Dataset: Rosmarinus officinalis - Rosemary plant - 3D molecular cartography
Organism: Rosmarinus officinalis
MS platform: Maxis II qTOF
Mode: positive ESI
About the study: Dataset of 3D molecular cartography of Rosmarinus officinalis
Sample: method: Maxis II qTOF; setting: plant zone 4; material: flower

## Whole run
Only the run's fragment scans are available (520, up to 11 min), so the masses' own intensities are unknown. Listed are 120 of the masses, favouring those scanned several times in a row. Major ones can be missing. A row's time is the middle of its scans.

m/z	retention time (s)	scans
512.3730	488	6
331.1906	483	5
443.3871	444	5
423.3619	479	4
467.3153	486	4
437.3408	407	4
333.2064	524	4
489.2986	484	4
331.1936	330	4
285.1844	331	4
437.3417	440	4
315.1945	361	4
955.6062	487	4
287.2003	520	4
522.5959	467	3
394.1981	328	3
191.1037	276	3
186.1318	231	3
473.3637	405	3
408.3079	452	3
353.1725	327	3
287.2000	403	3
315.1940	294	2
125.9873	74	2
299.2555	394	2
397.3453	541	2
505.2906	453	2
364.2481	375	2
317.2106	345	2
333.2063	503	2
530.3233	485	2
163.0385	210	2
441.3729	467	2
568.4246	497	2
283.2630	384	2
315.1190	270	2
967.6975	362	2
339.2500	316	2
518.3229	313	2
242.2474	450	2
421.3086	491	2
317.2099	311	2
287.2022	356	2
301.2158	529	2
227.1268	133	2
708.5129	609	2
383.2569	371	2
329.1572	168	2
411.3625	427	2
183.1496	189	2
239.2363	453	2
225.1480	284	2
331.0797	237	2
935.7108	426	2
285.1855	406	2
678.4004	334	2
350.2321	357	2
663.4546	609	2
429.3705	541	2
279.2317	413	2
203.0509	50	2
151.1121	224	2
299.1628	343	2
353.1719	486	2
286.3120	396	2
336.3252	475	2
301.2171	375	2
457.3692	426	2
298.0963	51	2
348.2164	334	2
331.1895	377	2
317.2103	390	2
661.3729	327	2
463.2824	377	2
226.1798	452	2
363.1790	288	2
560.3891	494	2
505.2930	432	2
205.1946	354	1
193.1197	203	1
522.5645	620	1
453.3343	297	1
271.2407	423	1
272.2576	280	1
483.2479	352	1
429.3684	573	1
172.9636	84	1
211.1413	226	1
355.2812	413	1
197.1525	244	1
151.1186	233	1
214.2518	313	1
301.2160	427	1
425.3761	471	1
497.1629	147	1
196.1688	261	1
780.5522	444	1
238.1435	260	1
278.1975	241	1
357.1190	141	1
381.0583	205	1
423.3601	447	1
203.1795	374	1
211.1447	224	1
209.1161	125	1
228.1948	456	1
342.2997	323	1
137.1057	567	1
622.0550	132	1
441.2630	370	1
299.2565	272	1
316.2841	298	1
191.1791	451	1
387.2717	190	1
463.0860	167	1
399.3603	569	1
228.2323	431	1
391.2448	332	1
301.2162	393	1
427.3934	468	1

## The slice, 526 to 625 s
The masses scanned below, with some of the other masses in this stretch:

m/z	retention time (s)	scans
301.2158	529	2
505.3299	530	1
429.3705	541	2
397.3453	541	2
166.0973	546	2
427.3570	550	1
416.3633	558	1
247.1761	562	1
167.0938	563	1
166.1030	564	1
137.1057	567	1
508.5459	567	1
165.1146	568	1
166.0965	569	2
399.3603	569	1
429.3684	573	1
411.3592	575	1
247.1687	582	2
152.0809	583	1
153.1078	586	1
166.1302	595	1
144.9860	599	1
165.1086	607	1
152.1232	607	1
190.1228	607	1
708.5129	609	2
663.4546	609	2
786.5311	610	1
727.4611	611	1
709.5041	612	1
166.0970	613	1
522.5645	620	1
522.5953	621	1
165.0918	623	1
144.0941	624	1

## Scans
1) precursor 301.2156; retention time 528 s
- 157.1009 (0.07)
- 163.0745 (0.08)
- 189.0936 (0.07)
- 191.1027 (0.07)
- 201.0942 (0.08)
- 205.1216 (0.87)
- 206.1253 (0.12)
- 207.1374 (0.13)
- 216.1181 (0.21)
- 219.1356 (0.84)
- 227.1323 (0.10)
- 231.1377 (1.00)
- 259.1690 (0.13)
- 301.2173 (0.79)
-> Best ion formula, uncertain: C20H29O2+. Estimated probability 0.73.
Peak assignments:
  157.1009 C12H13+
  163.0745 C10H11O2+
  205.1216 C13H17O2+ loss of C7H12
  207.1374 C13H19O2+ loss of C7H10
  219.1356 C14H19O2+ loss of C6H10
  231.1377 C15H19O2+ loss of C5H10
  259.1690 C17H23O2+ loss of C3H6
  301.2173 precursor

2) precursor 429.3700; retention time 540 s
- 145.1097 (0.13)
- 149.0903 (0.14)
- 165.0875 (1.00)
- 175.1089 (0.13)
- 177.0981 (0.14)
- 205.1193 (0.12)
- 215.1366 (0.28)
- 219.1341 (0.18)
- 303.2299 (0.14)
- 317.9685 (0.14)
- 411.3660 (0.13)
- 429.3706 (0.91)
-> Best ion formula, uncertain: C29H49O2+. A better scan would help confirm this. Much of the strong signal is not assigned to this ion.

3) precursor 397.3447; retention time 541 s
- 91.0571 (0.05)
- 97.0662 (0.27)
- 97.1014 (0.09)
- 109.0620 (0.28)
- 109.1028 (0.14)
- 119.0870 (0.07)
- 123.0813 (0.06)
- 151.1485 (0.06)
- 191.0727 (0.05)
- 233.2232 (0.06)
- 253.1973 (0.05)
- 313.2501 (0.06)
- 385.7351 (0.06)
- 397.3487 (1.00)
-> Low-mass fragments fit 151.1485 C11H19+, 123.0813 C8H11O+, 97.1014 C7H13+. No formula scored well. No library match.

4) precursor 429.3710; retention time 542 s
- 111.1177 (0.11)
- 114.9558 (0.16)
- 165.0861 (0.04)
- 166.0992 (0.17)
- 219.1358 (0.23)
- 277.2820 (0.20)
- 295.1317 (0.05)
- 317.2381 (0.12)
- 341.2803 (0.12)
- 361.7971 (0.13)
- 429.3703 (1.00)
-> Composition C29H49O2+; not identified further. A better scan would help confirm this.

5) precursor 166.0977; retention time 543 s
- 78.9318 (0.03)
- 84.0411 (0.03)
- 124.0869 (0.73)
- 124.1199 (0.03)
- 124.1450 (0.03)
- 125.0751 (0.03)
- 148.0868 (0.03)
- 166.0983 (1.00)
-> Likely formula C8H11N3O ([M+H]+, ion C8H12N3O+). Estimated probability 0.85. Class: Organonitrogen compounds. A better scan would help confirm this.
Peak assignments:
  124.0869 C6H10N3+ loss of C2H2O
  148.0868 C8H10N3+ loss of H2O
  166.0983 precursor
Structure candidates for C8H11N3O [M+H]+, most likely first:
  N-(2,5-dimethylpyrimidin-4-yl)acetamide, CC(=O)Nc1nc(C)ncc1C (in silico), p=0.06
  N-(2,6-dimethylpyrimidin-4-yl)acetamide, CC(=O)Nc1cc(C)nc(C)n1 (in silico), p=0.05
  N-(4,6-dimethylpyrimidin-2-yl)acetamide, CC(=O)Nc1nc(C)cc(C)n1, p=0.05
  something else, p=0.84

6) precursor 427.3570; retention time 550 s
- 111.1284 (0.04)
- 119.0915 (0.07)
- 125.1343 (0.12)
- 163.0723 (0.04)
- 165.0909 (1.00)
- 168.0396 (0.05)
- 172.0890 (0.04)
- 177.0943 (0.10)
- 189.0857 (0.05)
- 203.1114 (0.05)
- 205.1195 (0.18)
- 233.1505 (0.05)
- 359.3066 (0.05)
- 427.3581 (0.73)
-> Best ion formula, uncertain: C29H47O2+. Another ion of the same compound would help confirm this. Estimated probability 0.76.
Peak assignments:
  165.0909 C10H13O2+
  427.3581 precursor

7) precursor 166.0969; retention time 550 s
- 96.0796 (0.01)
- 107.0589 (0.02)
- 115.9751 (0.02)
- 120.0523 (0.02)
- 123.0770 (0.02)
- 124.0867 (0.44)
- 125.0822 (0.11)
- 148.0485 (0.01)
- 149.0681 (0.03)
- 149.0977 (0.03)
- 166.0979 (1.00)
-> Likely formula C8H11N3O ([M+H]+, ion C8H12N3O+). Estimated probability 0.85.
Peak assignments:
  107.0589 C6H7N2+ loss of C2H5NO
  124.0867 C6H10N3+ loss of C2H2O
  166.0979 precursor
Structure candidates for C8H11N3O [M+H]+, most likely first:
  N-(2,5-dimethylpyrimidin-4-yl)acetamide, CC(=O)Nc1nc(C)ncc1C (in silico), p=0.09
  CC(=O)Nc1cnc(C)nc1C (in silico), p=0.04
  CC(=O)Nc1nc(C)cnc1C (in silico), p=0.04
  something else, p=0.83

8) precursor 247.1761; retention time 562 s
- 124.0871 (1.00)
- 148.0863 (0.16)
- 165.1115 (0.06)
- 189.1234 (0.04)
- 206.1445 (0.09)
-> Tentative formulas, best first: C10H23N4O3+, score 0.24. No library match.

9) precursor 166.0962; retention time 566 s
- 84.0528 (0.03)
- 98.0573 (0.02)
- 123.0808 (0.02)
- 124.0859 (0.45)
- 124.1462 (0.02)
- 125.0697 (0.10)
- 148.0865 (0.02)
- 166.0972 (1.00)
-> Likely formula C8H11N3O ([M+H]+, ion C8H12N3O+). Estimated probability 0.88.
Peak assignments:
  124.0859 C6H10N3+ loss of C2H2O
  125.0697 C6H9N2O+ loss of C2H3N
  148.0865 C8H10N3+ loss of H2O
  166.0972 precursor
Structure candidates for C8H11N3O [M+H]+, most likely first:
  CC(=O)Nc1ccc(C)c(N)n1 (in silico), p=0.08
  CC(=O)Nc1cc(C)cc(N)n1 (in silico), p=0.04
  CC(=O)Nc1nc(N)ccc1C (in silico), p=0.03
  something else, p=0.85

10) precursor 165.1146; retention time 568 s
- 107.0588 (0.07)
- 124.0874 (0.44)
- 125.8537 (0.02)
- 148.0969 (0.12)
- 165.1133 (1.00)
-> Best ion formula, uncertain: C8H13N4+. A better scan would help confirm this. Estimated probability 0.74.
Peak assignments:
  107.0588 C6H7N2+ loss of C2H6N2
  124.0874 C6H10N3+ loss of C2H3N
  165.1133 precursor

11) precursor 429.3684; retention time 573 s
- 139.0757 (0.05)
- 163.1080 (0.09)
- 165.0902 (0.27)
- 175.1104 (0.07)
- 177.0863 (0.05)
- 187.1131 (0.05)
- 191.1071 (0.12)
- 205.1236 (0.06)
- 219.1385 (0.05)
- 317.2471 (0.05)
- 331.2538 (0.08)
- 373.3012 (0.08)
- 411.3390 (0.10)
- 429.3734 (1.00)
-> Composition C29H49O2+; not identified further. A better scan would help confirm this. Estimated probability 0.92.
Peak assignments:
  139.0757 C8H11O2+
  165.0902 C10H13O2+
  175.1104 C12H15O+
  191.1071 C12H15O2+
  205.1236 C13H17O2+
  219.1385 C14H19O2+
  317.2471 C21H33O2+
  429.3734 precursor

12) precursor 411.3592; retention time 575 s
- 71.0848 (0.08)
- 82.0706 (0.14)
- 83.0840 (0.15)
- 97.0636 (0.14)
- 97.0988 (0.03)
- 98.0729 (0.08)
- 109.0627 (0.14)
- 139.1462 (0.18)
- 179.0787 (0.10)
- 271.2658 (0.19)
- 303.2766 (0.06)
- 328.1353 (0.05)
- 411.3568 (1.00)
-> Low-mass fragments fit 83.0840 C6H11+, 71.0848 C5H11+. No formula scored well. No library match.

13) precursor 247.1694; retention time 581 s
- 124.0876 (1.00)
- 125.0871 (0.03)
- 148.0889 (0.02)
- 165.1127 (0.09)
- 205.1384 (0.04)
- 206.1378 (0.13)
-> Best ion formula, uncertain: C16H23O2+. Estimated probability 0.54.

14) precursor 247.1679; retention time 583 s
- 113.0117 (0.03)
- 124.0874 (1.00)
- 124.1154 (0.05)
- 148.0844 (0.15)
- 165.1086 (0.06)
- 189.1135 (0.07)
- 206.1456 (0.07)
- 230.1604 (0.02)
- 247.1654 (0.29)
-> Composition C12H19N6+; not identified further. A better scan would help confirm this. Estimated probability 0.93.
Peak assignments:
  124.0874 C6H10N3+
  189.1135 C10H13N4+ loss of C2H6N2
  247.1654 precursor

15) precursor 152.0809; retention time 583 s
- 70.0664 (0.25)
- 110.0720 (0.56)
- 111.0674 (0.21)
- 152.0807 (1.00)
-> Best ion formula, uncertain: C7H10N3O+. Estimated probability 0.68.
Peak assignments:
  70.0664 C4H8N+ loss of C3H2N2O
  110.0720 C5H8N3+ loss of C2H2O
  152.0807 precursor

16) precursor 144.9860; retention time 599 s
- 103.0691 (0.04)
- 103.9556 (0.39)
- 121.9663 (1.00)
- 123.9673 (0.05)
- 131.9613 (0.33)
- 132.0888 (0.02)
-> Likely inorganic or metal-containing ion. A better scan would help confirm this. Estimated probability 0.54.

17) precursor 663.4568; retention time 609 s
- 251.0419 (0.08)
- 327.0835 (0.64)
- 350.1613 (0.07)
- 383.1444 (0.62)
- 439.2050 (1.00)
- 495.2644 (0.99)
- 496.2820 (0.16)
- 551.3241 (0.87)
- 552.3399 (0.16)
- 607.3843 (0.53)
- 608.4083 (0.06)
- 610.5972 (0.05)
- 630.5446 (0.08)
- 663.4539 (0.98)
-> Tentatively Tris(2,4-di-tert-butylphenyl)phosphate, CC(C)(C)c1ccc(OP(=O)(Oc2ccc(C(C)(C)C)cc2C(C)(C)C)Oc2ccc(C(C)(C)C)cc2C(C)(C)C)c(C(C)(C)C)c1 (C42H63O4P, [M+H]+). Estimated probability 0.66. Class: Organic phosphoric acids and derivatives.
Peak assignments:
  439.2050 C26H32O4P+
  495.2644 C30H40O4P+
  551.3241 C34H48O4P+
  607.3843 C38H56O4P+ loss of C4H8
  663.4539 precursor
Structure candidates for C42H63O4P [M+H]+, most likely first:
  Tris(2,4-di-tert-butylphenyl)phosphate, CC(C)(C)c1ccc(OP(=O)(Oc2ccc(C(C)(C)C)cc2C(C)(C)C)Oc2ccc(C(C)(C)C)cc2C(C)(C)C)c(C(C)(C)C)c1, p=0.66
  something else, p=0.34

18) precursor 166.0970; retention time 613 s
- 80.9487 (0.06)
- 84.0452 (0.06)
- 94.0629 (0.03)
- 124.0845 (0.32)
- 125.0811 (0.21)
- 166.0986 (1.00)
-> Composition C8H12N3O+; not identified further. A better scan would help confirm this.

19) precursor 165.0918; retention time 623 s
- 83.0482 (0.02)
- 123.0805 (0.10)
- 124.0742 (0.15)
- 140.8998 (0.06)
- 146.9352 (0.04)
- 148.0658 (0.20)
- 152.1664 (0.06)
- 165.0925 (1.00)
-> Precursor loses NH3 to 148.0658, C2H2O to 123.0805. No formula scored well. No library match.

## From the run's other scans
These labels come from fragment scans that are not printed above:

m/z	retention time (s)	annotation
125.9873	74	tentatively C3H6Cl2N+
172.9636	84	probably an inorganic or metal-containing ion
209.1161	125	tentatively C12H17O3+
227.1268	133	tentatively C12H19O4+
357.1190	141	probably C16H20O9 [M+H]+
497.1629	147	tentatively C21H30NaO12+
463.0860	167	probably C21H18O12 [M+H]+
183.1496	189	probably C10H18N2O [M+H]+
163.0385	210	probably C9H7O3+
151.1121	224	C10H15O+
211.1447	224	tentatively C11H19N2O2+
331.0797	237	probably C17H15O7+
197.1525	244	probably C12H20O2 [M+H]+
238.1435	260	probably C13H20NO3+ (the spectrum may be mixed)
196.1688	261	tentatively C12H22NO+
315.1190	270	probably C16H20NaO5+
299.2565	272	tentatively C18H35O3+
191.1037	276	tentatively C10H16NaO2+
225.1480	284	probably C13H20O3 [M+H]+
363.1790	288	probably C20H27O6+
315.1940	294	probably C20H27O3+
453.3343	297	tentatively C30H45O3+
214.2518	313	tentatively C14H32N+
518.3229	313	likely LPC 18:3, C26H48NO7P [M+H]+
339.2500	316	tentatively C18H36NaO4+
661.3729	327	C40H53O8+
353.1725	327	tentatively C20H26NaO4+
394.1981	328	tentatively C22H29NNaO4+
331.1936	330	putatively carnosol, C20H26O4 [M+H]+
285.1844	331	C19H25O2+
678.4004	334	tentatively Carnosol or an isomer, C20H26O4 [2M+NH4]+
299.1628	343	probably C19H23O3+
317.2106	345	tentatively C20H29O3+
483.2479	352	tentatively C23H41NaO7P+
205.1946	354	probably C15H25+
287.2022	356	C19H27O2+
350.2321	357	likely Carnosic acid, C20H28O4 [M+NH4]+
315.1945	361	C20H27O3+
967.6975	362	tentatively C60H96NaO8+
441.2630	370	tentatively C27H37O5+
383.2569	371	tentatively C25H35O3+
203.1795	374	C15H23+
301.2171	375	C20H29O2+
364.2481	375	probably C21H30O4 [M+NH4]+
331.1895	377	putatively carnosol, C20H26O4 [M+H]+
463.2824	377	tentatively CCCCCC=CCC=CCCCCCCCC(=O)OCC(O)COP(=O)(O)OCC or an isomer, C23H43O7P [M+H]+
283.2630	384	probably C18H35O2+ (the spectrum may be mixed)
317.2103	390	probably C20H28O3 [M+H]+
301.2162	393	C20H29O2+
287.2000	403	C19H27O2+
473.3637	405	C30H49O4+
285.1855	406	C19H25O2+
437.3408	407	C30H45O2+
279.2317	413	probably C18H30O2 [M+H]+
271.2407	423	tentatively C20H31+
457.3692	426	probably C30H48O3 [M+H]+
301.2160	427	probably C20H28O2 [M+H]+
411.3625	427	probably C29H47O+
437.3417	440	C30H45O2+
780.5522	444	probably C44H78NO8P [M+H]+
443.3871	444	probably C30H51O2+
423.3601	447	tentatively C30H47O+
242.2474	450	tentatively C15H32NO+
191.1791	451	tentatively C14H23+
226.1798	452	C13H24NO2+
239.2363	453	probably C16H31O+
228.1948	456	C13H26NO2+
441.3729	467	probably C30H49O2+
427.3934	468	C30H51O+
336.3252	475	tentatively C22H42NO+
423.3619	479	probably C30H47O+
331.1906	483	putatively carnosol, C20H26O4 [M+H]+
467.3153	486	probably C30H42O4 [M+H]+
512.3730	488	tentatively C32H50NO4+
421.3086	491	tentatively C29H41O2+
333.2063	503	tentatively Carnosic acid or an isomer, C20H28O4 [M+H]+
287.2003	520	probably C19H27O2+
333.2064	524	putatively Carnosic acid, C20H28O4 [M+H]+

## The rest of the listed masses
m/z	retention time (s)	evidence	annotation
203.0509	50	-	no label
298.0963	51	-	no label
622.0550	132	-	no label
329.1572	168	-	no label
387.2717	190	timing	probably [2M+Na]+ of the molecule that gives 183.1496 (C10H18N2O)
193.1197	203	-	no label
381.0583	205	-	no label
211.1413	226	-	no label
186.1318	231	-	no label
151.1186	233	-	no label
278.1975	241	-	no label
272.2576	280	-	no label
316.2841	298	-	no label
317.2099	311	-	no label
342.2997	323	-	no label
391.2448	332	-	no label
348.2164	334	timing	probably [M+NH4]+ of the molecule that gives 678.4004 (tentatively Carnosol or an isomer)
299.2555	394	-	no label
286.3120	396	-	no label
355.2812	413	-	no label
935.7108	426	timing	probably [2M+Na]+ of the molecule that gives 457.3692 (C30H48O3)
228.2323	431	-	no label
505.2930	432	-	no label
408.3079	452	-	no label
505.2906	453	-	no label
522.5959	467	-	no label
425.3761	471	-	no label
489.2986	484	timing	probably [M+Na]+ of the molecule that gives 467.3153 (C30H42O4)
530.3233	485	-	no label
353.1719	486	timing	probably [M+Na]+ of the molecule that gives 331.1906 (putatively carnosol)
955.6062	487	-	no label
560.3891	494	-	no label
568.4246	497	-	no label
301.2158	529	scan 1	tentatively C20H29O2+
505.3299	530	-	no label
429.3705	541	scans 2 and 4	tentatively C29H49O2+ (the spectrum may be mixed)
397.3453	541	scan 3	no label
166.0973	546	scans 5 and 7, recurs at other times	probably C8H11N3O [M+H]+ (perhaps background, or a peak's tail)
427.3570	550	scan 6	tentatively C29H47O2+
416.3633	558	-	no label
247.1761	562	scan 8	no label
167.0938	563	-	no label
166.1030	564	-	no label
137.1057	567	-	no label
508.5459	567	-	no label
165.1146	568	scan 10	tentatively C8H13N4+
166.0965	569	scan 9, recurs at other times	probably C8H11N3O [M+H]+ (perhaps background, or a peak's tail)
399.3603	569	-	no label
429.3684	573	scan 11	probably C29H49O2+
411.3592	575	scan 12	no label
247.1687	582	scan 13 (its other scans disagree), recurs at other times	tentatively C16H23O2+ (perhaps background, or a peak's tail)
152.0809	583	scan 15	tentatively C7H10N3O+
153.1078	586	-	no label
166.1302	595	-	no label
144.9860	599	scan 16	probably an inorganic or metal-containing ion
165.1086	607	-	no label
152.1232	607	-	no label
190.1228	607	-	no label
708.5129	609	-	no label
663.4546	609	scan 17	tentatively Tris(2,4-di-tert-butylphenyl)phosphate, C42H63O4P [M+H]+, usually a lab contaminant
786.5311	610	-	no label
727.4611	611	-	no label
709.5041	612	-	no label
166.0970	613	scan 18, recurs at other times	probably C8H12N3O+ (perhaps background, or a peak's tail)
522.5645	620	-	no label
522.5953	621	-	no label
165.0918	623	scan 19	no label
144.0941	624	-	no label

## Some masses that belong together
- At 189 s, 2 masses probably come from one molecule, C10H18N2O: 183.1496 [M+H]+ and 387.2717 [2M+Na]+.
- At 334 s, 2 masses probably come from one molecule, tentatively Carnosol or an isomer (C20H26O4): 678.4004 [2M+NH4]+ and 348.2164 [M+NH4]+.
- At 426 s, 2 masses probably come from one molecule, C30H48O3: 457.3692 [M+H]+ and 935.7108 [2M+Na]+.
- At 483 s, 2 masses probably come from one molecule, putatively carnosol (C20H26O4): 331.1906 [M+H]+ and 353.1719 [M+Na]+.
- At 486 s, 2 masses probably come from one molecule, C30H42O4: 467.3153 [M+H]+ and 489.2986 [M+Na]+.